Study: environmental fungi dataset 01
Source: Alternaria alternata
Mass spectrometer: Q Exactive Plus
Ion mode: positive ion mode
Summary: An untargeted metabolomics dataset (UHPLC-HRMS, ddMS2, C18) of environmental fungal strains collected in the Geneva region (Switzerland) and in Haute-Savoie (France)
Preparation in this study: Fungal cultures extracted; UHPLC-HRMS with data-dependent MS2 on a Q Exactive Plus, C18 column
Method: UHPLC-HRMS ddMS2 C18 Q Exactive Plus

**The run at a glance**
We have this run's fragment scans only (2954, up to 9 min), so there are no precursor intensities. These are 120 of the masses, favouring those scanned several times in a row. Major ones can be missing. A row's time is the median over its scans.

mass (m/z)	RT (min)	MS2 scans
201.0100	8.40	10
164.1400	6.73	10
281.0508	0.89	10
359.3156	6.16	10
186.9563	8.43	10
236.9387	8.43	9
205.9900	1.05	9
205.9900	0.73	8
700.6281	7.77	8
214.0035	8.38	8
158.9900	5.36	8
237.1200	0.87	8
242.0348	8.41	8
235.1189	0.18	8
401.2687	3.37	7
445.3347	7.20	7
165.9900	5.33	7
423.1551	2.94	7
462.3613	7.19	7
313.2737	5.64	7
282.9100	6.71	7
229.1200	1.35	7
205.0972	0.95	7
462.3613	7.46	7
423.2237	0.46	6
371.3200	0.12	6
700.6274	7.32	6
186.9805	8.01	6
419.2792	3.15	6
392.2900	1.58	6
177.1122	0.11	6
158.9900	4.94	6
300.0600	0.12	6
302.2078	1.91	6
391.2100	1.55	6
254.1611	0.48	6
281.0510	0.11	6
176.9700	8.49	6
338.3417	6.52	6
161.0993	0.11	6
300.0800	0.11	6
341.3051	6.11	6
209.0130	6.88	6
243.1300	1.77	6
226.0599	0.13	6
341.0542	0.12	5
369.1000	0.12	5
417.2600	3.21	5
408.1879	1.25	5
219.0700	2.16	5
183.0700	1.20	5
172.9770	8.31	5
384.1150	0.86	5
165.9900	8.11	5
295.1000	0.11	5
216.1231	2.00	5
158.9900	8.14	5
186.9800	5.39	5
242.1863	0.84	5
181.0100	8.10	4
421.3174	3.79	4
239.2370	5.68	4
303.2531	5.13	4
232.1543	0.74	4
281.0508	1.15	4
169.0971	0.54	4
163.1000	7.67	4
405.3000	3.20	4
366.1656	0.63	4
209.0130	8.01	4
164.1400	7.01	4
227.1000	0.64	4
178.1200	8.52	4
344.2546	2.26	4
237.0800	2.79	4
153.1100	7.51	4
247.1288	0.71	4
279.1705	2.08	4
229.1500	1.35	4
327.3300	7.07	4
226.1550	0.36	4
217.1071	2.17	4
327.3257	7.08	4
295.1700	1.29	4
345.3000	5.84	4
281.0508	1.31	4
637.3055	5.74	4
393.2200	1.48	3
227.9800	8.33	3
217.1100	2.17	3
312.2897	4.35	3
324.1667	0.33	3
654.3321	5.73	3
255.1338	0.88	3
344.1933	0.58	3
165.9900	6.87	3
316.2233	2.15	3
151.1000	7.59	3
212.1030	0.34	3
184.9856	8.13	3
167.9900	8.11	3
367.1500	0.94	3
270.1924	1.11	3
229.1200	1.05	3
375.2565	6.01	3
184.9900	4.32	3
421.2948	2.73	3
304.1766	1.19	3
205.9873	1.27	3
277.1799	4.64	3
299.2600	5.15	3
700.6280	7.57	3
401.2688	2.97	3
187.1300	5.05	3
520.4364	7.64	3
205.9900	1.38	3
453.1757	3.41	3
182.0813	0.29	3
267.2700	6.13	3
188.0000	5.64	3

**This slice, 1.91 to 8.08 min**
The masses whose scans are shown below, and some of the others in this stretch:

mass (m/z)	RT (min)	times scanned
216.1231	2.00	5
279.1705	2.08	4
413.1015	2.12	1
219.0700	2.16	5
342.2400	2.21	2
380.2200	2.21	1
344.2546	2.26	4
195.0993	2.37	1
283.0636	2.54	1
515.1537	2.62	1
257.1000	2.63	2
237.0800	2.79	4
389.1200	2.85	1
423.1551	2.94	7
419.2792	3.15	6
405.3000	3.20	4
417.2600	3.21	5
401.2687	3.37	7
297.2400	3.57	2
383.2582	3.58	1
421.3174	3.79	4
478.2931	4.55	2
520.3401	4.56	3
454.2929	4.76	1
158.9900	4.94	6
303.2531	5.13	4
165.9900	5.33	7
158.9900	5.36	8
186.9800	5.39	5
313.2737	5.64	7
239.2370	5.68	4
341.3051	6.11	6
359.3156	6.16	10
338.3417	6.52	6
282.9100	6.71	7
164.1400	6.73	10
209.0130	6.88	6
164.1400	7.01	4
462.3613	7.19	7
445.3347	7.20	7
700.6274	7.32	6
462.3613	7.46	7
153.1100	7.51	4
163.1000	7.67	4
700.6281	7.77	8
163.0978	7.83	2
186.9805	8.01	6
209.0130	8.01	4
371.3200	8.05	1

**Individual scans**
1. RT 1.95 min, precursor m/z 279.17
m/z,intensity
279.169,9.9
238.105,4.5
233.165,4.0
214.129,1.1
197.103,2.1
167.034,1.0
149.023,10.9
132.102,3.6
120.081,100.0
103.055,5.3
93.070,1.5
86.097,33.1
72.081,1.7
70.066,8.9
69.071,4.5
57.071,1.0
Level 3: C15H22N2O3 | [M+H]+ | H-Phe-Leu-OH or isomer | CC(C)CC(NC(=O)C(N)Cc1ccccc1)C(=O)O Ambiguous: Phenylalanylisoleucine (CCC(C)C(NC(=O)C(N)Cc1ccccc1)C(=O)O) fits too. (Organic acids and derivatives > Carboxylic acids and derivatives).
Fragment ions:
m/z 279.169 C15H23N2O3+ precursor
m/z 233.165 C14H21N2O+
m/z 132.102 C6H14NO2+
m/z 120.081 C8H10N+
m/z 103.055 C8H7+
m/z 86.097 C5H12N+
m/z 72.081 C4H10N+
m/z 70.066 C4H8N+

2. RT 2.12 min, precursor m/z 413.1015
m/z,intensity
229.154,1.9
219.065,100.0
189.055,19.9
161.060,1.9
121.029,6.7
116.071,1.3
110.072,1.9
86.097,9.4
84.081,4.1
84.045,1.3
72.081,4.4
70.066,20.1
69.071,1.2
Fragments with one fitting formula: 86.097 C5H12N+.

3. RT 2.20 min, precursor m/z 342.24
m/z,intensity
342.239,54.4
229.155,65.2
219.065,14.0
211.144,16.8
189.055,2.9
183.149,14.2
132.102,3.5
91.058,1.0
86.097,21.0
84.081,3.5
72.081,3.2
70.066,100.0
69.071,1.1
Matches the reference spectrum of diprotin A. Formula C17H31N3O4, ion [M+H]+, structure CCC(C)C(N)C(=O)N1CCCC1C(=O)NC(C(=O)O)C(C)CC. A positional isomer or stereoisomer could give the same spectrum. Belongs to Organic acids and derivatives / Carboxylic acids and derivatives.
Fragment ions:
m/z 342.239 C17H32N3O4+ precursor
m/z 229.155 C11H21N2O3+
m/z 211.144 C11H19N2O2+
m/z 183.149 C10H19N2O+
m/z 132.102 C6H14NO2+
m/z 86.097 C5H12N+
m/z 70.066 C4H8N+
m/z 69.071 C5H9+

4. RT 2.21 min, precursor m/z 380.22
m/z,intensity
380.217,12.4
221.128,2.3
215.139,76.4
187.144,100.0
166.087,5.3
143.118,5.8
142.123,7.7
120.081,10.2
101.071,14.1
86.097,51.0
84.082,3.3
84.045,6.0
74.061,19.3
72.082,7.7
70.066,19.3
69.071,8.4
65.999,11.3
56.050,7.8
Fragments with one fitting formula: 166.087 C9H12NO2+, 143.118 C7H15N2O+, 142.123 C8H16NO+, 120.081 C8H10N+, 101.071 C4H9N2O+, 86.097 C5H12N+. Commonly read as 86.097 (leucine or isoleucine immonium), though other structures fit.

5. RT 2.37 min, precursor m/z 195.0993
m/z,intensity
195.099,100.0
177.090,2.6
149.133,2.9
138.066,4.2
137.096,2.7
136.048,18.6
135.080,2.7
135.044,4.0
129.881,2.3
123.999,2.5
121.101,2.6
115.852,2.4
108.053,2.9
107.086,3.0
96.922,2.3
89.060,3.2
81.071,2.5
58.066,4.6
Fragments with one fitting formula: 138.066 C6H8N3O+, 89.060 C4H9O2+. Commonly read as 89.060 (polyethylene glycol unit), though other structures fit.

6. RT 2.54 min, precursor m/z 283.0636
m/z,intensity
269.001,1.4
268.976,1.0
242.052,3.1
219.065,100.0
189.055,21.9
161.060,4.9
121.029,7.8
No confident match or formula.

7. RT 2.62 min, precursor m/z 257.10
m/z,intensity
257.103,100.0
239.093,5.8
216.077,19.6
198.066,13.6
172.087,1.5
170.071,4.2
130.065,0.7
Fragments with one fitting formula: 172.087 C10H10N3+.

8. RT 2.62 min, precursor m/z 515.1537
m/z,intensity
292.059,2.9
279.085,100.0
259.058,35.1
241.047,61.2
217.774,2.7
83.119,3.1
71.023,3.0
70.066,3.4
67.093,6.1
Not annotated.

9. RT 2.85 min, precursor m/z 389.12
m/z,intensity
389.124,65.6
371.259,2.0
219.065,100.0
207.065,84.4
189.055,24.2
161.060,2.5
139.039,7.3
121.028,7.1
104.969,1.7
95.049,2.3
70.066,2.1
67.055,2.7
Fragments with one fitting formula: 139.039 C7H7O3+.

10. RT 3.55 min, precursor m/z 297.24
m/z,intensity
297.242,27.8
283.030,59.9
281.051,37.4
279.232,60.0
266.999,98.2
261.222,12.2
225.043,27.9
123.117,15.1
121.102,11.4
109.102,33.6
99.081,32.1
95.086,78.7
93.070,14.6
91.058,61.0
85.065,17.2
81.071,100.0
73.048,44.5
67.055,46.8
Fragments with one fitting formula: 95.086 C7H11+, 93.070 C7H9+, 85.065 C5H9O+.

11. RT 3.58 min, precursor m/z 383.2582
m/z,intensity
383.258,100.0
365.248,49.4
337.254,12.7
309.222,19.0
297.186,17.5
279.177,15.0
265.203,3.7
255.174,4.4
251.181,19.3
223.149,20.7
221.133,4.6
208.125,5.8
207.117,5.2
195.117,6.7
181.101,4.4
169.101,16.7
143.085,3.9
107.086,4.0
Fragments with one fitting formula: 169.101 C13H13+, 143.085 C11H11+, 107.086 C8H11+.

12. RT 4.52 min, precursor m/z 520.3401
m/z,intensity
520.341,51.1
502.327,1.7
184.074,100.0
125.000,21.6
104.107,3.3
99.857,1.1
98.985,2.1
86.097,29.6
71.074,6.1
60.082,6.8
Level 3: LPC 18:2 | C26H50NO7P | [M+H]+. The chain is known only by its carbons and double bonds.
Fragment ions:
m/z 520.341 C26H51NO7P+ precursor
m/z 184.074 C5H15NO4P+
m/z 125.000 C2H6O4P+
m/z 86.097 C5H12N+
m/z 60.082 C3H10N+

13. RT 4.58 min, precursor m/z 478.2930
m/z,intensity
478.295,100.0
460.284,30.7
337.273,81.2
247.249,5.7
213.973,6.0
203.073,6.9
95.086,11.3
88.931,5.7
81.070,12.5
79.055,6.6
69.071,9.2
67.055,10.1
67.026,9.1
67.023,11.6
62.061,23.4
[M+H]+ of LPE 18:2, C23H44NO7P (rule-based lipid annotation).
Fragment ions:
m/z 478.295 C23H45NO7P+ precursor
m/z 460.284 C23H43NO6P+
m/z 95.086 C7H11+
m/z 81.070 C6H9+
m/z 79.055 C6H7+
m/z 69.071 C5H9+
m/z 67.055 C5H7+
m/z 62.061 C2H8NO+

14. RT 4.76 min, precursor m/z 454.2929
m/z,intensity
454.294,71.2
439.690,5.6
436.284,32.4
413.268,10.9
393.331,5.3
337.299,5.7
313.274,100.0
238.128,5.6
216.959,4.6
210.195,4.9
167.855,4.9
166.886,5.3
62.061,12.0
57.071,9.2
Lipid: LPE 16:0 (C21H44NO7P, [M+H]+). Branching and the place of the chain on the backbone are not determined.
Fragment ions:
m/z 454.294 C21H45NO7P+ precursor
m/z 436.284 C21H43NO6P+
m/z 413.268 C19H42O7P+
m/z 313.274 C19H37O3+
m/z 62.061 C2H8NO+
m/z 57.071 C4H9+

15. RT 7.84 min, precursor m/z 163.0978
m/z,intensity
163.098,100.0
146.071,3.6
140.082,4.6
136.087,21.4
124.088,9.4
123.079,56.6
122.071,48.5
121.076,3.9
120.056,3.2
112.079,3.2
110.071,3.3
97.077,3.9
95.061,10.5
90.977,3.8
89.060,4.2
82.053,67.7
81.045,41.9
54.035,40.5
Level 2: C8H12N4O | [M+H-H2O]+ | CCc1noc(C2CN=CNC2)n1. Belongs to Organoheterocyclic compounds.
Fragment ions:
m/z 163.098 C8H11N4+ precursor
m/z 136.087 C7H10N3+
m/z 123.079 C6H9N3+•
m/z 122.071 C6H8N3+
m/z 121.076 C7H9N2+
m/z 97.077 C5H9N2+
m/z 95.061 C5H7N2+
m/z 81.045 C4H5N2+
m/z 54.035 C3H4N+

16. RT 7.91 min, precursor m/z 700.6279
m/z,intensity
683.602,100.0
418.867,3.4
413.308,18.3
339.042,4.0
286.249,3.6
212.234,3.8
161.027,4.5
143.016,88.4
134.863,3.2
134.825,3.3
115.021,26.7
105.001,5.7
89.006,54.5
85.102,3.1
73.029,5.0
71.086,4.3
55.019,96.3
Fragments with one fitting formula: 73.029 C3H5O2+.

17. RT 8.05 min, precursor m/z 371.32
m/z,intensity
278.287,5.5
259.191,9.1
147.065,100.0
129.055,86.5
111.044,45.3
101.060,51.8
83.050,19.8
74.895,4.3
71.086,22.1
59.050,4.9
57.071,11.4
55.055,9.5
Fragments with one fitting formula: 147.065 C6H11O4+, 129.055 C6H9O3+, 111.044 C6H7O2+, 101.060 C5H9O2+.

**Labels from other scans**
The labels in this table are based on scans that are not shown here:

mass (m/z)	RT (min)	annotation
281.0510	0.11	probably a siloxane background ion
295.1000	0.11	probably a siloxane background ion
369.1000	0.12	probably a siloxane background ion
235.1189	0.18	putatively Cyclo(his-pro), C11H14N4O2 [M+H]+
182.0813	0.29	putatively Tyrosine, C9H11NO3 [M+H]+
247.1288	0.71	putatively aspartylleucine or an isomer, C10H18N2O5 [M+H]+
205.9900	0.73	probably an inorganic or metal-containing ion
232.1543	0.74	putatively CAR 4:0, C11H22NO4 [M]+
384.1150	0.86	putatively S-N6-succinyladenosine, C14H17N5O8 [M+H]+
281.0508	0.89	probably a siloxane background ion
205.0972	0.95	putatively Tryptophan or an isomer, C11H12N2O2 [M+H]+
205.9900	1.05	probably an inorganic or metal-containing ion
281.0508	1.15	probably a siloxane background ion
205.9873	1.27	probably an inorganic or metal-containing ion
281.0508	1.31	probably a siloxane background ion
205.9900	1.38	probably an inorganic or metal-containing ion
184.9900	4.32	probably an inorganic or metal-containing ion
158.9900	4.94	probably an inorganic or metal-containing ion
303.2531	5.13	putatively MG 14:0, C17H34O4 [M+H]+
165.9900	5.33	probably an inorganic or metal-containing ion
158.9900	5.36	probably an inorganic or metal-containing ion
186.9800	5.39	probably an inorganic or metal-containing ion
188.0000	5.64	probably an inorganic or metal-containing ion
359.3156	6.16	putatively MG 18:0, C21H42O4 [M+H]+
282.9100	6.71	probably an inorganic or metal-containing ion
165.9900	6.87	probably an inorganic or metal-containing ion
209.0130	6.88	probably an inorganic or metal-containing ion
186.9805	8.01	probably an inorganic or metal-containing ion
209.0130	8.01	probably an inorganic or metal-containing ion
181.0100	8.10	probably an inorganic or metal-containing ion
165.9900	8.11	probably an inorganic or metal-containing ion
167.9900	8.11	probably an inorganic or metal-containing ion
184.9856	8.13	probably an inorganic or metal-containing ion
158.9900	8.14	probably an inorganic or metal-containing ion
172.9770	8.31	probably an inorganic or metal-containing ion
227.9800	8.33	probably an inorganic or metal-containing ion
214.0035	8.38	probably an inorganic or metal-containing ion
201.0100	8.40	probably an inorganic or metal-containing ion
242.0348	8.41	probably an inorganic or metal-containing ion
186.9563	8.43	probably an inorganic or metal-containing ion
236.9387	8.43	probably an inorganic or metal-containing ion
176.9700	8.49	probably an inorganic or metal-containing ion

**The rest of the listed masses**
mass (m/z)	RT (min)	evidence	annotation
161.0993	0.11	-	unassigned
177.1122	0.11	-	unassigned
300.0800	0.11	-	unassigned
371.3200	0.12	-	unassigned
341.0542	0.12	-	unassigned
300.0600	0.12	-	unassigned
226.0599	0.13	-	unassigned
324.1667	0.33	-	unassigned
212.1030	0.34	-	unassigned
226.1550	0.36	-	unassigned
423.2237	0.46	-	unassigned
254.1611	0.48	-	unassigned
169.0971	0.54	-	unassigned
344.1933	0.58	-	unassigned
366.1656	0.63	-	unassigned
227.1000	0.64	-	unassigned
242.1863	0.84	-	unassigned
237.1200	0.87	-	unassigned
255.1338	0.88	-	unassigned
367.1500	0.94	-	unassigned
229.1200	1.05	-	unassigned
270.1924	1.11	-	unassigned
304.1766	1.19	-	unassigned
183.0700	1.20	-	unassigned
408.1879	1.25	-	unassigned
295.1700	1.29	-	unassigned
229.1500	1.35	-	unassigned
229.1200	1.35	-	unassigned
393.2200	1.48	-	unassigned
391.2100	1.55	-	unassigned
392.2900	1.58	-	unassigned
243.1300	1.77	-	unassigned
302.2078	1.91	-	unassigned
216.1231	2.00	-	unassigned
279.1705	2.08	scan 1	tentatively H-Phe-Leu-OH or an isomer, C15H22N2O3 [M+H]+
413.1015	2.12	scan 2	unassigned
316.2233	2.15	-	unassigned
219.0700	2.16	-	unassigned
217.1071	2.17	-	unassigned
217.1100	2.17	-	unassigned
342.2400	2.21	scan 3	putatively diprotin A or an isomer, C17H31N3O4 [M+H]+
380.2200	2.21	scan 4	unassigned
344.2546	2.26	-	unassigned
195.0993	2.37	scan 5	unassigned
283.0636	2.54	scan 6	unassigned
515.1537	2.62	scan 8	unassigned
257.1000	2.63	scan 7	unassigned
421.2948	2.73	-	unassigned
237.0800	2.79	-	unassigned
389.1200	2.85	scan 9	unassigned
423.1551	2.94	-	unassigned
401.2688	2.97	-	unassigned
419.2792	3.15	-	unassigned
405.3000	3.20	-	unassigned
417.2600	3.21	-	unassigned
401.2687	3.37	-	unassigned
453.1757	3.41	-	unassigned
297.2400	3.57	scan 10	unassigned
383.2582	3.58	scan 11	unassigned
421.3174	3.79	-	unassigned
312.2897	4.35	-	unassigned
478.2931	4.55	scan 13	LPE 18:2, C23H44NO7P [M+H]+
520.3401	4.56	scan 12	LPC 18:2, C26H50NO7P [M+H]+
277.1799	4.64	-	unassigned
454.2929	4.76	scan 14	LPE 16:0, C21H44NO7P [M+H]+
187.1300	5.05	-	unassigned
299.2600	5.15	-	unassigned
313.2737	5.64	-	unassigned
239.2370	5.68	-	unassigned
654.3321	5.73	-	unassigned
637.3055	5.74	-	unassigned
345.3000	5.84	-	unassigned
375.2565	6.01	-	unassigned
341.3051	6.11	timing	probably [M+H-H2O]+ of the molecule that gives 359.3156 (putatively MG 18:0)
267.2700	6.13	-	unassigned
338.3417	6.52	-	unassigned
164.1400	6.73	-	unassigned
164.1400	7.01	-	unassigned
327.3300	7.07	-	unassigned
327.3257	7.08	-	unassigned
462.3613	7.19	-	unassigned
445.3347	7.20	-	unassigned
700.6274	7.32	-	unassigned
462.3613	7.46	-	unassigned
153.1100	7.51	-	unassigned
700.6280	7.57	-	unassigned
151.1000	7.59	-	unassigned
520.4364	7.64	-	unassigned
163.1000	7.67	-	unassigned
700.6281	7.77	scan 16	unassigned
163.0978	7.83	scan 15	putatively CCc1noc(C2CN=CNC2)n1, C8H12N4O [M+H-H2O]+
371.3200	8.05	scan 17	unassigned
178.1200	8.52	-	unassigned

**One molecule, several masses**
- At 6.16 min, 2 masses probably come from one molecule, putatively MG 18:0 (C21H42O4): 359.3156 [M+H]+ and 341.3051 [M+H-H2O]+.